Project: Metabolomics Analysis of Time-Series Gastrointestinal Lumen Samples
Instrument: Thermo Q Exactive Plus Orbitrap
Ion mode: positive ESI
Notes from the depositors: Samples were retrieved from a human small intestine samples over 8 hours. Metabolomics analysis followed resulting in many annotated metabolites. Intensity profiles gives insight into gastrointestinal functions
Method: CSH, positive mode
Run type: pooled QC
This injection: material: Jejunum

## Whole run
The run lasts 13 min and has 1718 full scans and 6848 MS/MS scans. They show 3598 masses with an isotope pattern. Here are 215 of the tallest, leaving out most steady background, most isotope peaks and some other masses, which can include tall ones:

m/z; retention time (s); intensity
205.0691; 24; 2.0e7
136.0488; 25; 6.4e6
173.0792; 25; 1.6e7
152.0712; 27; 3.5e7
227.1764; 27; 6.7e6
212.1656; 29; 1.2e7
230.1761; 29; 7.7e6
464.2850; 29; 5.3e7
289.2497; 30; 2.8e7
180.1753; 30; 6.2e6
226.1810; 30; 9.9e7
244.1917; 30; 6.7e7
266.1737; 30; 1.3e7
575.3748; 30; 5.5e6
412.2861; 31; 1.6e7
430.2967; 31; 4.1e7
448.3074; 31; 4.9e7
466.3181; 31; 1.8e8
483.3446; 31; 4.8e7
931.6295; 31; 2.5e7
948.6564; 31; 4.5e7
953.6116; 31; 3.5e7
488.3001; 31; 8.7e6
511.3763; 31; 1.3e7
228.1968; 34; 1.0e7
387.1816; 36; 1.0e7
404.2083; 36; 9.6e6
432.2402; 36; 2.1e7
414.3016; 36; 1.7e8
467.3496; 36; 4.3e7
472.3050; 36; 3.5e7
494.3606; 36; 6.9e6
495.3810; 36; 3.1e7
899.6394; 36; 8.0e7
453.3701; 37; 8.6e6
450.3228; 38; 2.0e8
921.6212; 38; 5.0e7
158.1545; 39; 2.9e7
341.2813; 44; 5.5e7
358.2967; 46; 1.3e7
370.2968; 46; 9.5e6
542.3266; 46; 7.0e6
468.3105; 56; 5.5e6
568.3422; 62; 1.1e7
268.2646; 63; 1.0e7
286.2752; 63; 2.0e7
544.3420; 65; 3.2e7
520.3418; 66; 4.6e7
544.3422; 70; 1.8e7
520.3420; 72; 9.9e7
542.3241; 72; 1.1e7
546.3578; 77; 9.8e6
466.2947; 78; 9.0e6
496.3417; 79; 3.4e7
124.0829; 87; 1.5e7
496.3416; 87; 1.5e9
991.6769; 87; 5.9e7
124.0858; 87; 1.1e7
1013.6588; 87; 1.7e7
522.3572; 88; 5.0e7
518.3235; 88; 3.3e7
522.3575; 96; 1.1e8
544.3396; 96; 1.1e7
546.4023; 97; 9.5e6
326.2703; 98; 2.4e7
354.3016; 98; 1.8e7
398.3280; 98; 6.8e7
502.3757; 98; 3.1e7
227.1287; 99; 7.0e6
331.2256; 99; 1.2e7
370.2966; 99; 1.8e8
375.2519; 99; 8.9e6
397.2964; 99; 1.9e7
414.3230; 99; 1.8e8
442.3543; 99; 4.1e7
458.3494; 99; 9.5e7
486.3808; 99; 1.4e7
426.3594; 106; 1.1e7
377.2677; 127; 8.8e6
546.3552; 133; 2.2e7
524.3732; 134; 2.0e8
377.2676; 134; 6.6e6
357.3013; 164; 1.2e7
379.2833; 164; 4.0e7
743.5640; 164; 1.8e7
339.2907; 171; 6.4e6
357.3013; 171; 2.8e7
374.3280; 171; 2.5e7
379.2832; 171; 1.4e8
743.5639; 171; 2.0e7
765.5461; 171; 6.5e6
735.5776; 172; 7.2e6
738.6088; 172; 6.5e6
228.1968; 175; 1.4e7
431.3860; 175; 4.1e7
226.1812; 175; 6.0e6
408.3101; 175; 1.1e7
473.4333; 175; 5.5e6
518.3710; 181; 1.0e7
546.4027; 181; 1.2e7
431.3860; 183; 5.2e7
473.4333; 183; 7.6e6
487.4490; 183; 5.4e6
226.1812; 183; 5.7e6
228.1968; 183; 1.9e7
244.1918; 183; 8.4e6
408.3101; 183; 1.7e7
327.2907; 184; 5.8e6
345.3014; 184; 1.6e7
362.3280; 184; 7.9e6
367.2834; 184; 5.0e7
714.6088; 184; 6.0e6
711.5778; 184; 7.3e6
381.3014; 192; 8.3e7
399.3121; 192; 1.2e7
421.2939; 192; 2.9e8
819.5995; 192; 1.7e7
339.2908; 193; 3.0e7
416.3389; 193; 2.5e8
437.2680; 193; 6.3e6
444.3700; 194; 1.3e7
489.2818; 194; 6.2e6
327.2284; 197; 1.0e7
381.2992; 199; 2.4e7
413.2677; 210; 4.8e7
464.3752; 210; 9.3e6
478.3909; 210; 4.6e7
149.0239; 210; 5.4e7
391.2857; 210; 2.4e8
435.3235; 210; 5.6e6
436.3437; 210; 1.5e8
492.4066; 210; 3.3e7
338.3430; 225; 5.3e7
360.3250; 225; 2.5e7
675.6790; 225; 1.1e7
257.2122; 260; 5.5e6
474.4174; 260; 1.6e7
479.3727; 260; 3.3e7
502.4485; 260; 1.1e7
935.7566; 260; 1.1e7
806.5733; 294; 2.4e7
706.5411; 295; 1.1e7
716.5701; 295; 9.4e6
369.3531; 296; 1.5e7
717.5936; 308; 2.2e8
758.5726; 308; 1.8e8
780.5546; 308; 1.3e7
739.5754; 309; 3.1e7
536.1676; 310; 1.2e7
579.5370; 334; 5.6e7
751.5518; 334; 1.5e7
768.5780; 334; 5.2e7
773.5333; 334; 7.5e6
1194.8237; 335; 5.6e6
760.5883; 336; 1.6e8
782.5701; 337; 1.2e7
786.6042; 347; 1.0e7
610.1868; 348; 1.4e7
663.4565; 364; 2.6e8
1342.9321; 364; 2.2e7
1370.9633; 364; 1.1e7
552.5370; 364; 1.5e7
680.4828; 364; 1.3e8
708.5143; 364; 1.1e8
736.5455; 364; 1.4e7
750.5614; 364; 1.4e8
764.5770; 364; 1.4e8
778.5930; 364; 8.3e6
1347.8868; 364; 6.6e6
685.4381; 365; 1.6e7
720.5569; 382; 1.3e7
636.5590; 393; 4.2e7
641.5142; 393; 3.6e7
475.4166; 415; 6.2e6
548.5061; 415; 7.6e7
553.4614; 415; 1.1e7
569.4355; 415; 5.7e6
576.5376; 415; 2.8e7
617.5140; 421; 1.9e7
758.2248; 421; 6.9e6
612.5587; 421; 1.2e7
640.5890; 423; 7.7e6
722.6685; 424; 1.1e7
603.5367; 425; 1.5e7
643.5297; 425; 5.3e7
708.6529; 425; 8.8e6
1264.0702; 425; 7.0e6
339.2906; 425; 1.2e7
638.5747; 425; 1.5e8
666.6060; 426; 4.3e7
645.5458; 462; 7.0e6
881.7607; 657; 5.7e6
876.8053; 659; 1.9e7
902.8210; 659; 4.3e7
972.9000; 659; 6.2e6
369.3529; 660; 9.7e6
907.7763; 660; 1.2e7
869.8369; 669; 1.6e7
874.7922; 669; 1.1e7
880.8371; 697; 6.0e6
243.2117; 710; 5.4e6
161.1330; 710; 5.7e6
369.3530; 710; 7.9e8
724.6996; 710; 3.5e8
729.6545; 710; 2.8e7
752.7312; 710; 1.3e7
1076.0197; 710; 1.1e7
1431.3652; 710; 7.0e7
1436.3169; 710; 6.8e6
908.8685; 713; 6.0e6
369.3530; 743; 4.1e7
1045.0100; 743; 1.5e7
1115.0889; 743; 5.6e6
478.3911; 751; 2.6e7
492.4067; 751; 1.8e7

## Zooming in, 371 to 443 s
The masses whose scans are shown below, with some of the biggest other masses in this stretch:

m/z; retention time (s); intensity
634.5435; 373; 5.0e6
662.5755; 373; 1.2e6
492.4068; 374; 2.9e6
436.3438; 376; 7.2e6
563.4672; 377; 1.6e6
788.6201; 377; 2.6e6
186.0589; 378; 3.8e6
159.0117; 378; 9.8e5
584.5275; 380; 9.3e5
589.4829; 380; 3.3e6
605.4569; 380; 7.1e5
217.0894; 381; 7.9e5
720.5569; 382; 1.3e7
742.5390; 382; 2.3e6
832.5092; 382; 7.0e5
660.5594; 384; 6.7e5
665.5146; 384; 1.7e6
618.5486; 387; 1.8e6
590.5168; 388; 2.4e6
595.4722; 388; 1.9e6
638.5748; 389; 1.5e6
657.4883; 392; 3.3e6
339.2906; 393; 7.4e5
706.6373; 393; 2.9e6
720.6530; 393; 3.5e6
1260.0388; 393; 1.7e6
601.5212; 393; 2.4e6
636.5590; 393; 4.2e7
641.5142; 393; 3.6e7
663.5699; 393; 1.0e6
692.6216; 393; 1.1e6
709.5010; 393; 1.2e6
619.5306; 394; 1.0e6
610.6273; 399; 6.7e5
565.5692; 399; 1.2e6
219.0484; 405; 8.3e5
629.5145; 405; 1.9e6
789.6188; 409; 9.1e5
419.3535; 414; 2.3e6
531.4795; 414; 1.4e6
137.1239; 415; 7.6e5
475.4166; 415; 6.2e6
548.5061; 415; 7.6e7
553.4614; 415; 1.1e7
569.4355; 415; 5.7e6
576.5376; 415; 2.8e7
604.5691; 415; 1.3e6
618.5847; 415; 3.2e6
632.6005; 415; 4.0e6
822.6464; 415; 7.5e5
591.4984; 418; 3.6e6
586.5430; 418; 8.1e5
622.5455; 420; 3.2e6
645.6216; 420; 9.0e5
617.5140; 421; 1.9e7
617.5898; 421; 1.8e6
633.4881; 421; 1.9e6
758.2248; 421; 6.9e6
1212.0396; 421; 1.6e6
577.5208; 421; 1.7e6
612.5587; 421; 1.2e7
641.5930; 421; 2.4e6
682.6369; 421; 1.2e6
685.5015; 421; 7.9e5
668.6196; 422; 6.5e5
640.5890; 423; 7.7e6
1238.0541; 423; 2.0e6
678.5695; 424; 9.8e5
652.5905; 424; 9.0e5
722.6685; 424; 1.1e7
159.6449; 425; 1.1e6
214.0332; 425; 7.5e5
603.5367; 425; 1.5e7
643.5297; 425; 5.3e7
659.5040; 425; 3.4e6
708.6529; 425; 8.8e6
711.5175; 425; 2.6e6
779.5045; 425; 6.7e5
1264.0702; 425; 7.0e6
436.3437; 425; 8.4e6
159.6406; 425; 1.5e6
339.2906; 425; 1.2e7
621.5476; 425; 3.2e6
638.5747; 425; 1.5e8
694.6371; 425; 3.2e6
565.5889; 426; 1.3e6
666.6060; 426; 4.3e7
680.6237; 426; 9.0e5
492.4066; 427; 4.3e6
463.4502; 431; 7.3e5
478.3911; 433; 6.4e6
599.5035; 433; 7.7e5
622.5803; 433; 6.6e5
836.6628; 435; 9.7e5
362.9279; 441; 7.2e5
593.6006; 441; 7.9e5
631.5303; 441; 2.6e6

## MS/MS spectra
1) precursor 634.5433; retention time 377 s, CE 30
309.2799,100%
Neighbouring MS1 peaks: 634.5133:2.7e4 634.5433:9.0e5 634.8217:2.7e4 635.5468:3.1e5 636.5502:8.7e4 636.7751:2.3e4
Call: C39H72NO5+; most likely C39H68O5 as [M+NH4]+. No structure assigned. (p = 0.78).
Annotated peaks: 309.2799 C20H37O2+
Chance of each structure for C39H68O5 [M+NH4]+: 0.21 CCCCCCCCC=CCCCCCCCC(=O)OCCOCCOCCOc1ccc(CCCCCCCCC)cc1 (in silico); 0.79 something else

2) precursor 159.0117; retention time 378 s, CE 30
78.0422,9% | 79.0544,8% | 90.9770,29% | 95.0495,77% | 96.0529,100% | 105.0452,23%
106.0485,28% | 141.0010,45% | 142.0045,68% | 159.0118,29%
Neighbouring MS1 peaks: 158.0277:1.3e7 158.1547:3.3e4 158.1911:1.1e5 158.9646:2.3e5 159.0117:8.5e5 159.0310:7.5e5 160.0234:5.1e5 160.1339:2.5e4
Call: Composition C6H7O3S+; not identified further. Much of the strong signal is not assigned to this ion. The spectrum may be mixed.

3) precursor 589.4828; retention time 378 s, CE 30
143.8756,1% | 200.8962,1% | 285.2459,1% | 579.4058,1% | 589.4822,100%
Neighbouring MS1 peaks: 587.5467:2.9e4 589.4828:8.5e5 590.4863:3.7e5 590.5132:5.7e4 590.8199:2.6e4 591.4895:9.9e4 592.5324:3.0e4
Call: Best ion formula, uncertain: C35H66NaO5+. This scan alone may not settle the call.

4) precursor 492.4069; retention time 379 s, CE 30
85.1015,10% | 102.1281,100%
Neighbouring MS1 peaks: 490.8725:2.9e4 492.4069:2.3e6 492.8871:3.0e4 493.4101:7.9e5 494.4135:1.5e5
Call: Best ion formula, uncertain: C30H54NO4+. (p = 0.81).
Annotated peaks: 85.1015 C6H13+

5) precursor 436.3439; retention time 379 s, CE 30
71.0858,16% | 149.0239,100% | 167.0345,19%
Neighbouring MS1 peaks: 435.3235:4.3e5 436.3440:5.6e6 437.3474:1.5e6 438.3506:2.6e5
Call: C26H46NO4+; most likely C26H42O4 as [M+NH4]+. No structure assigned. (p = 0.93). Class: Benzene and substituted derivatives.
Annotated peaks: 167.0345 C8H7O4+; 149.0239 C8H5O3+; 71.0858 C5H11+
Chance of each structure for C26H42O4 [M+NH4]+: 0.11 Dinonyl phthalate, CCCCCCCCCOC(=O)c1ccccc1C(=O)OCCCCCCCCC; 0.05 Octyl decyl phthalate, CCCCCCCCCCOC(=O)c1ccccc1C(=O)OCCCCCCCC; 0.04 1-O-heptyl 2-O-undecyl benzene-1,2-dicarboxylate, CCCCCCCCCCCOC(=O)c1ccccc1C(=O)OCCCCCCC; 0.03 bis(2-ethylheptyl) benzene-1,2-dicarboxylate, CCCCCC(CC)COC(=O)c1ccccc1C(=O)OCC(CC)CCCCC; 0.77 something else

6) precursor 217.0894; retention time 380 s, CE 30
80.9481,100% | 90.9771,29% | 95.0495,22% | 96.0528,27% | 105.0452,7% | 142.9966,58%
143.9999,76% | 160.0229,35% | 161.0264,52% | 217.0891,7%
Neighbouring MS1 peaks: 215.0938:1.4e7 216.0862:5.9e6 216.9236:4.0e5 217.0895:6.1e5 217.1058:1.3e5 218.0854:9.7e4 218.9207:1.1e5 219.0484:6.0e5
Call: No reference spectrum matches. No confident formula. Neutral losses: C4H8 to 161.0264. Fragments with one fitting formula: 95.0495 C6H7O+.

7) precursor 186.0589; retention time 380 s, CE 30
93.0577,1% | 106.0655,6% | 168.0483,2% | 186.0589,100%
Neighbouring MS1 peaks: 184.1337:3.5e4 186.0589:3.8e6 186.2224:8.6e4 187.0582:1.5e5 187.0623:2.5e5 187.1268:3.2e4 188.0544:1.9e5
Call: Best ion formula, uncertain: C8H12NO2S+. This spectrum alone may not be enough to confirm it. (p = 0.77).
Annotated peaks: 186.0589 C8H12NO2S+ precursor; 168.0483 C8H10NOS+; 106.0655 C7H8N+; 93.0577 C6H7N+•

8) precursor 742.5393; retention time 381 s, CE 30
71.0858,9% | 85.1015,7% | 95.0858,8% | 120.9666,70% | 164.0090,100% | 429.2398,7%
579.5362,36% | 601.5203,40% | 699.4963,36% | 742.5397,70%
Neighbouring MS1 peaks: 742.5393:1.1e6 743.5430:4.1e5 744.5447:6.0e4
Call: A weak lead: PE 34:0, C39H78NO8P, [M+Na]+. (p = 0.59).
Annotated peaks: 742.5397 C39H78NNaO8P+ precursor; 699.4963 C37H73NaO8P+; 601.5203 C37H70NaO4+; 579.5362 C37H71O4+; 429.2398 C20H39NaO6P+; 164.0090 C2H8NNaO4P+; 95.0858 C7H11+; 85.1015 C6H13+; 71.0858 C5H11+

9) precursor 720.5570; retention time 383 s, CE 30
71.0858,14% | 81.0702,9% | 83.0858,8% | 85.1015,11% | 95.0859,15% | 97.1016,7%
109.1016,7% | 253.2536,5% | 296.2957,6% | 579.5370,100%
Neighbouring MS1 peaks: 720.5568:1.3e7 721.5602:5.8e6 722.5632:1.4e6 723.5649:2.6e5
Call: Elutes with scan 8, and the two masses fit one molecule, C39H78NO8P, as [M+Na]+ there and [M+H]+ here. Fragments are those of a phosphatidylethanolamine. Mass fits PE 34:0, C39H78NO8P, as [M+H]+. Sum composition; the individual chains are not resolved.
Annotated peaks: 579.5370 C37H71O4+; 296.2957 C19H38NO+; 253.2536 C17H33O+; 109.1016 C8H13+; 97.1016 C7H13+; 95.0859 C7H11+; 85.1015 C6H13+; 83.0858 C6H11+; 81.0702 C6H9+; 71.0858 C5H11+

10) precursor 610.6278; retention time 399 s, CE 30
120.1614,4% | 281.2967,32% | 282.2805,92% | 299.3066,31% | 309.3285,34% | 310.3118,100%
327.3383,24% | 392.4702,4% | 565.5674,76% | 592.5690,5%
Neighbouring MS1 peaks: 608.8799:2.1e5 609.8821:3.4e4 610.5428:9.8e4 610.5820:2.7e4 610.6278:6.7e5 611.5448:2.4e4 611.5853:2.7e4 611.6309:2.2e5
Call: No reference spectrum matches. Formula candidates: C38H80N3O2+ 0.45.

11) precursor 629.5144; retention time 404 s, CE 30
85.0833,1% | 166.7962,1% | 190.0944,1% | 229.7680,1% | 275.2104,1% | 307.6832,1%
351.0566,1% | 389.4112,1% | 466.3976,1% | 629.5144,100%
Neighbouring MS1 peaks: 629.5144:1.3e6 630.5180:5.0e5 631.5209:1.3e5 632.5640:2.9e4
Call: Composition C38H70NaO5+; not identified further. This scan alone may not settle the call.

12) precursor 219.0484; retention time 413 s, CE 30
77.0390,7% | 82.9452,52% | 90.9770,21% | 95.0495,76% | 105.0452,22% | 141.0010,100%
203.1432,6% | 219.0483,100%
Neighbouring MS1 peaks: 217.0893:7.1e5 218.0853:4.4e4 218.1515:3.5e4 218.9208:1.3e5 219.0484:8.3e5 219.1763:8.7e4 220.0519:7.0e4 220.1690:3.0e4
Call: Best structure, with high confidence: Diphenylsulfone, O=S(=O)(c1ccccc1)c1ccccc1 (C12H10O2S, [M+H]+). (p = 0.91).
Annotated peaks: 219.0483 C12H11O2S+ precursor; 141.0010 C6H5O2S+ (piece *S(=O)(=O)c1ccccc1); 95.0495 C6H7O+; 77.0390 C6H5+ phenyl
Chance of each structure for C12H10O2S [M+H]+: 0.91 Diphenylsulfone, O=S(=O)(c1ccccc1)c1ccccc1; 0.09 something else

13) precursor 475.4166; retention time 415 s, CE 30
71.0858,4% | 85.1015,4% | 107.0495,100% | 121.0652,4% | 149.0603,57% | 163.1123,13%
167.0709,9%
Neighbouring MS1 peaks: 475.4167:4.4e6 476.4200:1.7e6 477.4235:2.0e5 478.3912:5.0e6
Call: [M+H]+ of C31H54O3; probably octadecyl 3-(3-tert-butyl-4-hydroxyphenyl)propanoate, CCCCCCCCCCCCCCCCCCOC(=O)CCc1ccc(O)c(C(C)(C)C)c1 or a near isomer. (p = 0.71).
Annotated peaks: 167.0709 C9H11O3+; 163.1123 C11H15O+; 149.0603 C9H9O2+; 107.0495 C7H7O+

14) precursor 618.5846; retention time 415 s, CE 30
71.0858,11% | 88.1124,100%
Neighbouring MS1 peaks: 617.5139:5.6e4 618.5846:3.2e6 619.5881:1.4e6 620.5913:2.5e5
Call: Best ion formula, uncertain: C40H76NO3+. This scan alone may not settle the call. (p = 0.88).
Annotated peaks: 88.1124 C5H14N+; 71.0858 C5H11+

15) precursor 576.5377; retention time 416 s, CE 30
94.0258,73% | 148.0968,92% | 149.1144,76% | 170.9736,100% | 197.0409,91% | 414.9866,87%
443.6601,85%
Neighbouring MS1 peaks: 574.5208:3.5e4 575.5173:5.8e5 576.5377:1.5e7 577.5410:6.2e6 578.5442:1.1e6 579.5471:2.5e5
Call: Likely inorganic or metal-containing ion. This scan alone may not settle the call. (p = 0.78)

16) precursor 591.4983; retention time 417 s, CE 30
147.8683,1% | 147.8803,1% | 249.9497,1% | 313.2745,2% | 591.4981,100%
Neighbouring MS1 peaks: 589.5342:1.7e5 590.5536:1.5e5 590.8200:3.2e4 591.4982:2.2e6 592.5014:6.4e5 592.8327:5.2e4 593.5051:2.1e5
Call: Best ion formula, uncertain: C35H68NaO5+.
Annotated peaks: 591.4981 C35H68NaO5+ precursor; 313.2745 C19H37O3+

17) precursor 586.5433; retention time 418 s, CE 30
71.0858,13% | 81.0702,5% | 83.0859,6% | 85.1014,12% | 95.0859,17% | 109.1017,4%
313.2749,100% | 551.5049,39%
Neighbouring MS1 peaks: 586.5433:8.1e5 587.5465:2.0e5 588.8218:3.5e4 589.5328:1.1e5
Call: [M+NH4]+ of DG 16:0_16:0, C35H68O5 (rule-based lipid annotation). Branching and the place of the chain on the backbone are not determined.
Annotated peaks: 551.5049 C35H67O4+; 313.2749 C19H37O3+; 95.0859 C7H11+; 85.1014 C6H13+; 83.0859 C6H11+; 81.0702 C6H9+; 71.0858 C5H11+

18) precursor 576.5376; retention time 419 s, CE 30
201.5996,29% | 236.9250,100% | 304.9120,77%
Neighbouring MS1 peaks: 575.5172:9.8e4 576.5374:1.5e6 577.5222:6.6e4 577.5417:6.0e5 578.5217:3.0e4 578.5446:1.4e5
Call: Likely inorganic or metal-containing ion. This scan alone may not settle the call. (p = 0.78)

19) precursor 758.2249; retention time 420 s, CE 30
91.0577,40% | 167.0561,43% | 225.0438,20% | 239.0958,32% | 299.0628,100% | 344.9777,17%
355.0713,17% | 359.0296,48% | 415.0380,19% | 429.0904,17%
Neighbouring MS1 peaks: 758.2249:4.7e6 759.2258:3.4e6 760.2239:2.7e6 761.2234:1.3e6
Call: Likely siloxane background ion. (p = 0.95)

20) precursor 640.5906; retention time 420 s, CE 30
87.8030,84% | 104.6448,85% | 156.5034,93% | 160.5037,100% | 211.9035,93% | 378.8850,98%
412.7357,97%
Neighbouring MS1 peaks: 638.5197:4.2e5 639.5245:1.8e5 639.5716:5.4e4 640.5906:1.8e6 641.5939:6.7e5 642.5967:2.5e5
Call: Best ion formula, uncertain: C39H78NO5+. Much of the strong signal is not assigned to this ion.

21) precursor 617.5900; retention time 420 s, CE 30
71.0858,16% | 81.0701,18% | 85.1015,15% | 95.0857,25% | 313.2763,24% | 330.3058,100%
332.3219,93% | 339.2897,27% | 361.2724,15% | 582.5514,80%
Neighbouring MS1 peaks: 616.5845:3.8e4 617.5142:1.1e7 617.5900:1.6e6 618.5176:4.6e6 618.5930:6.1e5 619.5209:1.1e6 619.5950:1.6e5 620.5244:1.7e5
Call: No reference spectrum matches. No confident formula. Neutral losses: H2O + NH3 to 582.5514. Fragments with one fitting formula: 95.0857 C7H11+, 85.1015 C6H13+, 81.0701 C6H9+, 71.0858 C5H11+. The spectrum may be mixed.

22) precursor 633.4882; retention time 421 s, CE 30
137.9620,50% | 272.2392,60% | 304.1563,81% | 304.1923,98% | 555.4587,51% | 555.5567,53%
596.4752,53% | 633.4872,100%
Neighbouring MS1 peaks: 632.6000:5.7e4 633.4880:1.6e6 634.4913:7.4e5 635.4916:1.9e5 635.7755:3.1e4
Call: Composition C37H70KO5+; not identified further. Another ion of the same compound would help confirm this.

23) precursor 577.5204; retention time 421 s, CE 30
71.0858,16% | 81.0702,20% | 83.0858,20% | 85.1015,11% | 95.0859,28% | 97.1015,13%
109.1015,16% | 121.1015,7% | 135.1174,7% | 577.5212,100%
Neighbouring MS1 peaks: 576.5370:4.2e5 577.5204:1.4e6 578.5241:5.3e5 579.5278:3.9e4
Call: Composition C37H69O4+; not identified further. (p = 1.00). Class: Glycerolipids.
Annotated peaks: 577.5212 C37H69O4+ precursor; 135.1174 C10H15+; 121.1015 C9H13+; 109.1015 C8H13+; 97.1015 C7H13+; 95.0859 C7H11+; 85.1015 C6H13+; 83.0858 C6H11+; 81.0702 C6H9+; 71.0858 C5H11+

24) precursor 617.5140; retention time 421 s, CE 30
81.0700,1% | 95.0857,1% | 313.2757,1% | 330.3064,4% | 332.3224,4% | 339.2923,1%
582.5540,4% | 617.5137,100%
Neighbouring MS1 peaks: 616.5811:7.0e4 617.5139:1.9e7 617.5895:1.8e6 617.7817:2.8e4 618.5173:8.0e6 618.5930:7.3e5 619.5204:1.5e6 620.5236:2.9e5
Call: Elutes with scan 22, and together they fit one molecule, C37H70O5, as [M+K]+ there and [M+Na]+ here. So this ion is probably C37H70NaO5+.

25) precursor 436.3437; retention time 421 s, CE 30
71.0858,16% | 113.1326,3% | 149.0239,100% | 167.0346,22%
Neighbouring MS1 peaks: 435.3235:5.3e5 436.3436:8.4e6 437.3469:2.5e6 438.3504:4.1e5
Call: C26H46NO4+; most likely C26H42O4 as [M+NH4]+. No structure assigned. (p = 0.93). Class: Benzene and substituted derivatives.
Annotated peaks: 167.0346 C8H7O4+; 149.0239 C8H5O3+; 71.0858 C5H11+
Chance of each structure for C26H42O4 [M+NH4]+: 0.11 Dinonyl phthalate, CCCCCCCCCOC(=O)c1ccccc1C(=O)OCCCCCCCCC; 0.05 Octyl decyl phthalate, CCCCCCCCCCOC(=O)c1ccccc1C(=O)OCCCCCCCC; 0.04 1-O-heptyl 2-O-undecyl benzene-1,2-dicarboxylate, CCCCCCCCCCCOC(=O)c1ccccc1C(=O)OCCCCCCC; 0.03 bis(2-ethylheptyl) benzene-1,2-dicarboxylate, CCCCCC(CC)COC(=O)c1ccccc1C(=O)OCC(CC)CCCCC; 0.77 something else

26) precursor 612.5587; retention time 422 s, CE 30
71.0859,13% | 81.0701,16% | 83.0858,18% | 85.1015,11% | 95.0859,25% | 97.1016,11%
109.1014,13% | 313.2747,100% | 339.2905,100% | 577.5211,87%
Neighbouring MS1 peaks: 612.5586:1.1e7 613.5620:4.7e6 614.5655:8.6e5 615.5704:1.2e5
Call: Elutes with scan 22, and together they fit one molecule, C37H70O5, as [M+K]+ there and [M+NH4]+ here. diacylglycerol; DG 16:0_18:1; C37H70O5; [M+NH4]+. Chain lengths come from the fragments; sn-positions and double-bond positions are open.
Annotated peaks: 577.5211 C37H69O4+; 339.2905 C21H39O3+; 313.2747 C19H37O3+; 109.1014 C8H13+; 97.1016 C7H13+; 95.0859 C7H11+; 85.1015 C6H13+; 83.0858 C6H11+; 81.0701 C6H9+; 71.0859 C5H11+

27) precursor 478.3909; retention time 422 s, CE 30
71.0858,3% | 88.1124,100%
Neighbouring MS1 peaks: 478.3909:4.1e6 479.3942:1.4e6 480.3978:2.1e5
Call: Best ion formula, uncertain: C29H52NO4+. (p = 0.81).
Annotated peaks: 88.1124 C5H14N+

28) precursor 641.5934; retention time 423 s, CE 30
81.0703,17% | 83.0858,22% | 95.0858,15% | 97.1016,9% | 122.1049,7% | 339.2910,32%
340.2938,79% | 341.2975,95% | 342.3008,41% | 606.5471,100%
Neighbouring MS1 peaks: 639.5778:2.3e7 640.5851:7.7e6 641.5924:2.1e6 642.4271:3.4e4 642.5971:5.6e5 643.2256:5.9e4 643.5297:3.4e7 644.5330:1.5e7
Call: Composition C39H78NO5+; not identified further. (p = 0.94) Class: Glycerolipids. The selected precursor is its M+1 isotope peak.

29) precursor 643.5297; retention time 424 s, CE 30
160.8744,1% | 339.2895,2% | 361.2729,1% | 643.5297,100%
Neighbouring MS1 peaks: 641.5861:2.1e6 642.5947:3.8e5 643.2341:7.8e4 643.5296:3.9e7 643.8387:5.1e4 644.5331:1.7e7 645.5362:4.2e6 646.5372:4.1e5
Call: Best ion formula, uncertain: C39H72NaO5+.

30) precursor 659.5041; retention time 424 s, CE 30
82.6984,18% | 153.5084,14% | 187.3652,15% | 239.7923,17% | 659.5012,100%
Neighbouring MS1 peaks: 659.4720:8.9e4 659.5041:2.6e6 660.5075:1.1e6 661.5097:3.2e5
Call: Comes out with scan 29, and the two masses fit one molecule, C39H72O5, as [M+Na]+ there and [M+K]+ here. So this ion is probably C39H72KO5+.

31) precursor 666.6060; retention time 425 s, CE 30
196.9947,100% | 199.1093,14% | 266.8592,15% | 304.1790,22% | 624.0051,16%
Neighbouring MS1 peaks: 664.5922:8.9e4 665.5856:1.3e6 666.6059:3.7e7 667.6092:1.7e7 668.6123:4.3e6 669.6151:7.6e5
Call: Best ion formula, uncertain: C41H80NO5+. This scan alone may not settle the call. Much of the strong signal is not assigned to this ion.

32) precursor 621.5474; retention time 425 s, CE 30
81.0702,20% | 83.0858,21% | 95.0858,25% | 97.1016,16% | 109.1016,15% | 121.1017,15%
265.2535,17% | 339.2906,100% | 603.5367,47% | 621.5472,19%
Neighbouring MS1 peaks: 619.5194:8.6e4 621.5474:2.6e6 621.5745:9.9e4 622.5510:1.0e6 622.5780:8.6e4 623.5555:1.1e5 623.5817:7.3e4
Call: Comes out with scan 29, and together they fit one molecule, C39H72O5, as [M+Na]+ there and [M+H]+ here. So this ion is probably C39H73O5+.
Annotated peaks: 621.5472 C39H73O5+ precursor; 603.5367 C39H71O4+; 339.2906 C21H39O3+; 265.2535 C18H33O+; 121.1017 C9H13+; 109.1016 C8H13+; 97.1016 C7H13+; 95.0858 C7H11+; 83.0858 C6H11+; 81.0702 C6H9+

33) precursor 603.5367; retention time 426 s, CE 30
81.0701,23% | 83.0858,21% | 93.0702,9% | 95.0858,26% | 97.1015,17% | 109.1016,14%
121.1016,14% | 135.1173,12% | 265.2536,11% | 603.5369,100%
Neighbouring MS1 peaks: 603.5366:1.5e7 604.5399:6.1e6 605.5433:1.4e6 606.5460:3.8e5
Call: Composition C39H71O4+; not identified further. (p = 1.00). Class: Glycerolipids.
Annotated peaks: 603.5369 C39H71O4+ precursor; 265.2536 C18H33O+; 135.1173 C10H15+; 121.1016 C9H13+; 109.1016 C8H13+; 97.1015 C7H13+; 95.0858 C7H11+; 93.0702 C7H9+; 83.0858 C6H11+; 81.0701 C6H9+

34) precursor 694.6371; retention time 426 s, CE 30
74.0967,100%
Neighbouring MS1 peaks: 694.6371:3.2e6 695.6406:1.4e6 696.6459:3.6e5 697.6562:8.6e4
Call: Best ion formula, uncertain: C43H84NO5+. (p = 0.72).
Annotated peaks: 74.0967 C4H12N+

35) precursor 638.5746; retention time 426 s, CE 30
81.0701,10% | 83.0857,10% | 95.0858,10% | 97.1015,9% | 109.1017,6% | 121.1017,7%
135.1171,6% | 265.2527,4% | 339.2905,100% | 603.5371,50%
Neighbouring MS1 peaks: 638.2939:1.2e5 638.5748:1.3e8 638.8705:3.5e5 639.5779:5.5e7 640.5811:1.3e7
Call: Elutes with scan 29, and together they fit one molecule, C39H72O5, as [M+Na]+ there and [M+NH4]+ here. The fragments point to diacylglycerol: DG 18:1_18:1, C39H72O5, [M+NH4]+. Double-bond positions are not determined.
Annotated peaks: 603.5371 C39H71O4+; 339.2905 C21H39O3+; 265.2527 C18H33O+; 135.1171 C10H15+; 121.1017 C9H13+; 109.1017 C8H13+; 97.1015 C7H13+; 95.0858 C7H11+; 83.0857 C6H11+; 81.0701 C6H9+

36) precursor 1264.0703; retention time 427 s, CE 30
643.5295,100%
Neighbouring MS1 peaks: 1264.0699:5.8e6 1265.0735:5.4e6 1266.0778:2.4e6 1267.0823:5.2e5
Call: Appears at about the same time as scan 35, and together they fit one molecule, C39H72O5, as [M+NH4]+ there and [2M+Na]+ here. The ion is then C78H144NaO10+.

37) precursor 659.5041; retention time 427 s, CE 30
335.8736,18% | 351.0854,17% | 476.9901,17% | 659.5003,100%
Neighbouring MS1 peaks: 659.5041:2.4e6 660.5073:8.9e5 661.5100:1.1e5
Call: Elutes with scan 35, and the two masses fit one molecule, C39H72O5, as [M+NH4]+ there and [M+K]+ here. The ion is then C39H72KO5+.

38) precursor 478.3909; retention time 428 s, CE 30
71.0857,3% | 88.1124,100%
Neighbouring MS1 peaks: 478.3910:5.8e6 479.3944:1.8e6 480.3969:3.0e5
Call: Best ion formula, uncertain: C29H52NO4+. (p = 0.81).
Annotated peaks: 88.1124 C5H14N+

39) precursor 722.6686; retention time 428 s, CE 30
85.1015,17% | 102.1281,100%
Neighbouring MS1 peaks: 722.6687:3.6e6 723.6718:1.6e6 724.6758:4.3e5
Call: Best ion formula, uncertain: C45H88NO5+. (p = 0.56).
Annotated peaks: 102.1281 C6H16N+; 85.1015 C6H13+

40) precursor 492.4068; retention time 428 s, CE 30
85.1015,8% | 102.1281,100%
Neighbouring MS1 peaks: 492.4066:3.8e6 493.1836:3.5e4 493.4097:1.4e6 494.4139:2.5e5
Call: Best ion formula, uncertain: C30H54NO4+. (p = 0.81).
Annotated peaks: 85.1015 C6H13+

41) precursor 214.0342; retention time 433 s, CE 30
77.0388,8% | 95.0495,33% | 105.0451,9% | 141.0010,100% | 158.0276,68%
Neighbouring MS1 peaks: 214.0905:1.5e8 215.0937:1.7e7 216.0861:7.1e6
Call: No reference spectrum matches. Formula candidates: C9H9FNO2S+ 0.13. The spectrum may be mixed.

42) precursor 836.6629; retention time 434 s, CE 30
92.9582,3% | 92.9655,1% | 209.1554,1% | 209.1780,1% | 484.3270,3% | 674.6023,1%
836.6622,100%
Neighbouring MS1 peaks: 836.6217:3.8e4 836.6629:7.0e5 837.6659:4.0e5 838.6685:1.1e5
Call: Composition C47H91NNaO9+; not identified further. Another ion of the same compound would help confirm this.

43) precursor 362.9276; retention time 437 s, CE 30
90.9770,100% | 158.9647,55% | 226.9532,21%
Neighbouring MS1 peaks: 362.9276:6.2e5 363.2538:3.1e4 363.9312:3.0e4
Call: Likely salt cluster ion. (p = 0.94)

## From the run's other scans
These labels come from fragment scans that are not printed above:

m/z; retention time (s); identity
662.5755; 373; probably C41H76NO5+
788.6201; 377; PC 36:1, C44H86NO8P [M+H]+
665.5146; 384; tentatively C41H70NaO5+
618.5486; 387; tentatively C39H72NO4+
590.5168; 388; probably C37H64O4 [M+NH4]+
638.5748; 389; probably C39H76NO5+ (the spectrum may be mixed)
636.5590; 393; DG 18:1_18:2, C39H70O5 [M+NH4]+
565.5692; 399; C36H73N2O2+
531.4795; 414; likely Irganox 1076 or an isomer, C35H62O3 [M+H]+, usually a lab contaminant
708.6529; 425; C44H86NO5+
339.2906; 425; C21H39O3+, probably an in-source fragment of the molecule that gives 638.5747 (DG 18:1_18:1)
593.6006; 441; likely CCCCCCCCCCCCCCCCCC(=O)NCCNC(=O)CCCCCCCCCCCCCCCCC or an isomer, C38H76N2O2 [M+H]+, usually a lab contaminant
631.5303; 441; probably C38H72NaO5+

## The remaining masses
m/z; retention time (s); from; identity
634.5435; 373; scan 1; probably C39H68O5 [M+NH4]+
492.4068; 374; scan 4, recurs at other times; tentatively C30H54NO4+ (perhaps background, or a peak's tail)
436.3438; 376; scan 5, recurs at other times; probably C26H42O4 [M+NH4]+ (perhaps background, or a peak's tail)
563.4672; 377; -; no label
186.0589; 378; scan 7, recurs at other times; tentatively C8H12NO2S+ (perhaps background, or a peak's tail)
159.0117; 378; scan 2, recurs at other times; probably C6H7O3S+ (the spectrum may be mixed) (perhaps background, or a peak's tail)
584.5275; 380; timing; probably [M+NH4]+ of the molecule that gives 589.4829 (tentatively C35H66O5)
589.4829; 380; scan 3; tentatively C35H66NaO5+, which with 584.5275 and 605.4569 fits [M+Na]+ of C35H66O5
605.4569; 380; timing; probably [M+K]+ of the molecule that gives 589.4829 (tentatively C35H66O5)
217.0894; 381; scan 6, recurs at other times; no label (perhaps background, or a peak's tail)
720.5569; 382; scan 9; PE 34:0, C39H78NO8P [M+H]+
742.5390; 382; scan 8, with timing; probably [M+Na]+ of the molecule that gives 720.5569 (PE 34:0)
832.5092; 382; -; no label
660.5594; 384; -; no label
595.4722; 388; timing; probably [M+Na]+ of the molecule that gives 590.5168 (C37H64O4)
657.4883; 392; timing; probably [M+K]+ of the molecule that gives 636.5590 (DG 18:1_18:2)
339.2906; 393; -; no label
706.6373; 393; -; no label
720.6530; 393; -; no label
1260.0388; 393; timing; probably [2M+Na]+ of the molecule that gives 636.5590 (DG 18:1_18:2)
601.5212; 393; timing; probably [M+H-H2O]+ of the molecule that gives 636.5590 (DG 18:1_18:2)
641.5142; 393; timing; probably [M+Na]+ of the molecule that gives 636.5590 (DG 18:1_18:2)
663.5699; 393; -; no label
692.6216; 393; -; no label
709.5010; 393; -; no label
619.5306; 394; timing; probably [M+H]+ of the molecule that gives 636.5590 (DG 18:1_18:2)
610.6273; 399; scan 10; no label
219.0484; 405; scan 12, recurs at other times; Diphenylsulfone, C12H10O2S [M+H]+, usually a lab contaminant (perhaps background, or a peak's tail)
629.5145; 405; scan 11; probably C38H70NaO5+
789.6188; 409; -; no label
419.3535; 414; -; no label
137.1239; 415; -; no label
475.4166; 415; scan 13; likely octadecyl 3-(3-tert-butyl-4-hydroxyphenyl)propanoate or an isomer, C31H54O3 [M+H]+, usually a lab contaminant
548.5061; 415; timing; probably [M+NH4]+ of the molecule that gives 531.4795 (likely Irganox 1076 or an isomer), usually a lab contaminant
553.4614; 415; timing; probably [M+Na]+ of the molecule that gives 531.4795 (likely Irganox 1076 or an isomer), usually a lab contaminant
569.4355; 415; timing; probably [M+K]+ of the molecule that gives 531.4795 (likely Irganox 1076 or an isomer), usually a lab contaminant
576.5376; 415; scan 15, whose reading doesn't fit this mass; no label
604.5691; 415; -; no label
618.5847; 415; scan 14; tentatively C40H76NO3+
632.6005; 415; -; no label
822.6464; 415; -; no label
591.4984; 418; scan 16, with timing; probably [M+Na]+ of the molecule that gives 586.5430 (DG 16:0_16:0)
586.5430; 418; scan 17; DG 16:0_16:0, C35H68O5 [M+NH4]+
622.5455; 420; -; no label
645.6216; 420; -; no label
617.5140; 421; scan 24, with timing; probably [M+Na]+ of the molecule that gives 612.5587 (DG 16:0_18:1)
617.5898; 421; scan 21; no label
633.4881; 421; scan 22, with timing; probably [M+K]+ of the molecule that gives 612.5587 (DG 16:0_18:1)
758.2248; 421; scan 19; probably a siloxane background ion
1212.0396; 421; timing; probably [2M+Na]+ of the molecule that gives 612.5587 (DG 16:0_18:1)
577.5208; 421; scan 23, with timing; probably [M+H-H2O]+ of the molecule that gives 612.5587 (DG 16:0_18:1)
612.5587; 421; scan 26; DG 16:0_18:1, C37H70O5 [M+NH4]+
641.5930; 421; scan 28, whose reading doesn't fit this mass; no label
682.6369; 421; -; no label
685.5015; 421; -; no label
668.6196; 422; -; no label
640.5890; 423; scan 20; tentatively C39H78NO5+ (the spectrum may be mixed)
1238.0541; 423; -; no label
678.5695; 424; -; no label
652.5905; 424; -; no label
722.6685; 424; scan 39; tentatively C45H88NO5+
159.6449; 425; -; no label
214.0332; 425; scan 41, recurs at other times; no label (perhaps background, or a peak's tail)
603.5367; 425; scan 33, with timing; probably [M+H-H2O]+ of the molecule that gives 638.5747 (DG 18:1_18:1)
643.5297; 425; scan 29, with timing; probably [M+Na]+ of the molecule that gives 638.5747 (DG 18:1_18:1)
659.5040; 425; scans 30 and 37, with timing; probably [M+K]+ of the molecule that gives 638.5747 (DG 18:1_18:1)
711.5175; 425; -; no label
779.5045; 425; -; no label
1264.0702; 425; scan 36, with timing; probably [2M+Na]+ of the molecule that gives 638.5747 (DG 18:1_18:1)
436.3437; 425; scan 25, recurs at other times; probably C26H42O4 [M+NH4]+ (perhaps background, or a peak's tail)
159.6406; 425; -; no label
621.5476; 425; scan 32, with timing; probably [M+H]+ of the molecule that gives 638.5747 (DG 18:1_18:1)
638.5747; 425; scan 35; DG 18:1_18:1, C39H72O5 [M+NH4]+
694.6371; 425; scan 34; tentatively C43H84NO5+
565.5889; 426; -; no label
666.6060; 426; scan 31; tentatively C41H80NO5+ (the spectrum may be mixed)
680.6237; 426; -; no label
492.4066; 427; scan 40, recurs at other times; tentatively C30H54NO4+ (perhaps background, or a peak's tail)
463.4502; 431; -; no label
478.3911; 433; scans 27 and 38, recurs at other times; tentatively C29H52NO4+ (perhaps background, or a peak's tail)
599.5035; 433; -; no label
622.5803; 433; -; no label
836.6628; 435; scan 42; probably C47H91NNaO9+
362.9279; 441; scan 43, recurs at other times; probably a salt cluster ion (perhaps background, or a peak's tail)

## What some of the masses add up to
- At 380 s, 3 masses probably come from one molecule, C35H66O5: 589.4829 [M+Na]+, 584.5275 [M+NH4]+ and 605.4569 [M+K]+.
- At 382 s, 2 masses probably come from one molecule, PE 34:0 (C39H78NO8P): 720.5569 [M+H]+ and 742.5390 [M+Na]+.
- At 388 s, 2 masses probably come from one molecule, C37H64O4: 590.5168 [M+NH4]+ and 595.4722 [M+Na]+.
- At 393 s, 6 masses probably come from one molecule, DG 18:1_18:2 (C39H70O5): 636.5590 [M+NH4]+, 619.5306 [M+H]+, 641.5142 [M+Na]+, 657.4883 [M+K]+, 601.5212 [M+H-H2O]+ and 1260.0388 [2M+Na]+.
- At 414 s, 4 masses probably come from one molecule, likely Irganox 1076 or an isomer (C35H62O3), usually a lab contaminant: 531.4795 [M+H]+, 553.4614 [M+Na]+, 548.5061 [M+NH4]+ and 569.4355 [M+K]+.
- At 418 s, 2 masses probably come from one molecule, DG 16:0_16:0 (C35H68O5): 586.5430 [M+NH4]+ and 591.4984 [M+Na]+.
- At 421 s, 5 masses probably come from one molecule, DG 16:0_18:1 (C37H70O5): 612.5587 [M+NH4]+, 617.5140 [M+Na]+, 633.4881 [M+K]+, 577.5208 [M+H-H2O]+ and 1212.0396 [2M+Na]+.
- At 425 s, 7 masses probably come from one molecule, DG 18:1_18:1 (C39H72O5): 638.5747 [M+NH4]+, 621.5476 [M+H]+, 643.5297 [M+Na]+, 659.5040 [M+K]+, 603.5367 [M+H-H2O]+, 1264.0702 [2M+Na]+ and 339.2906 fragment.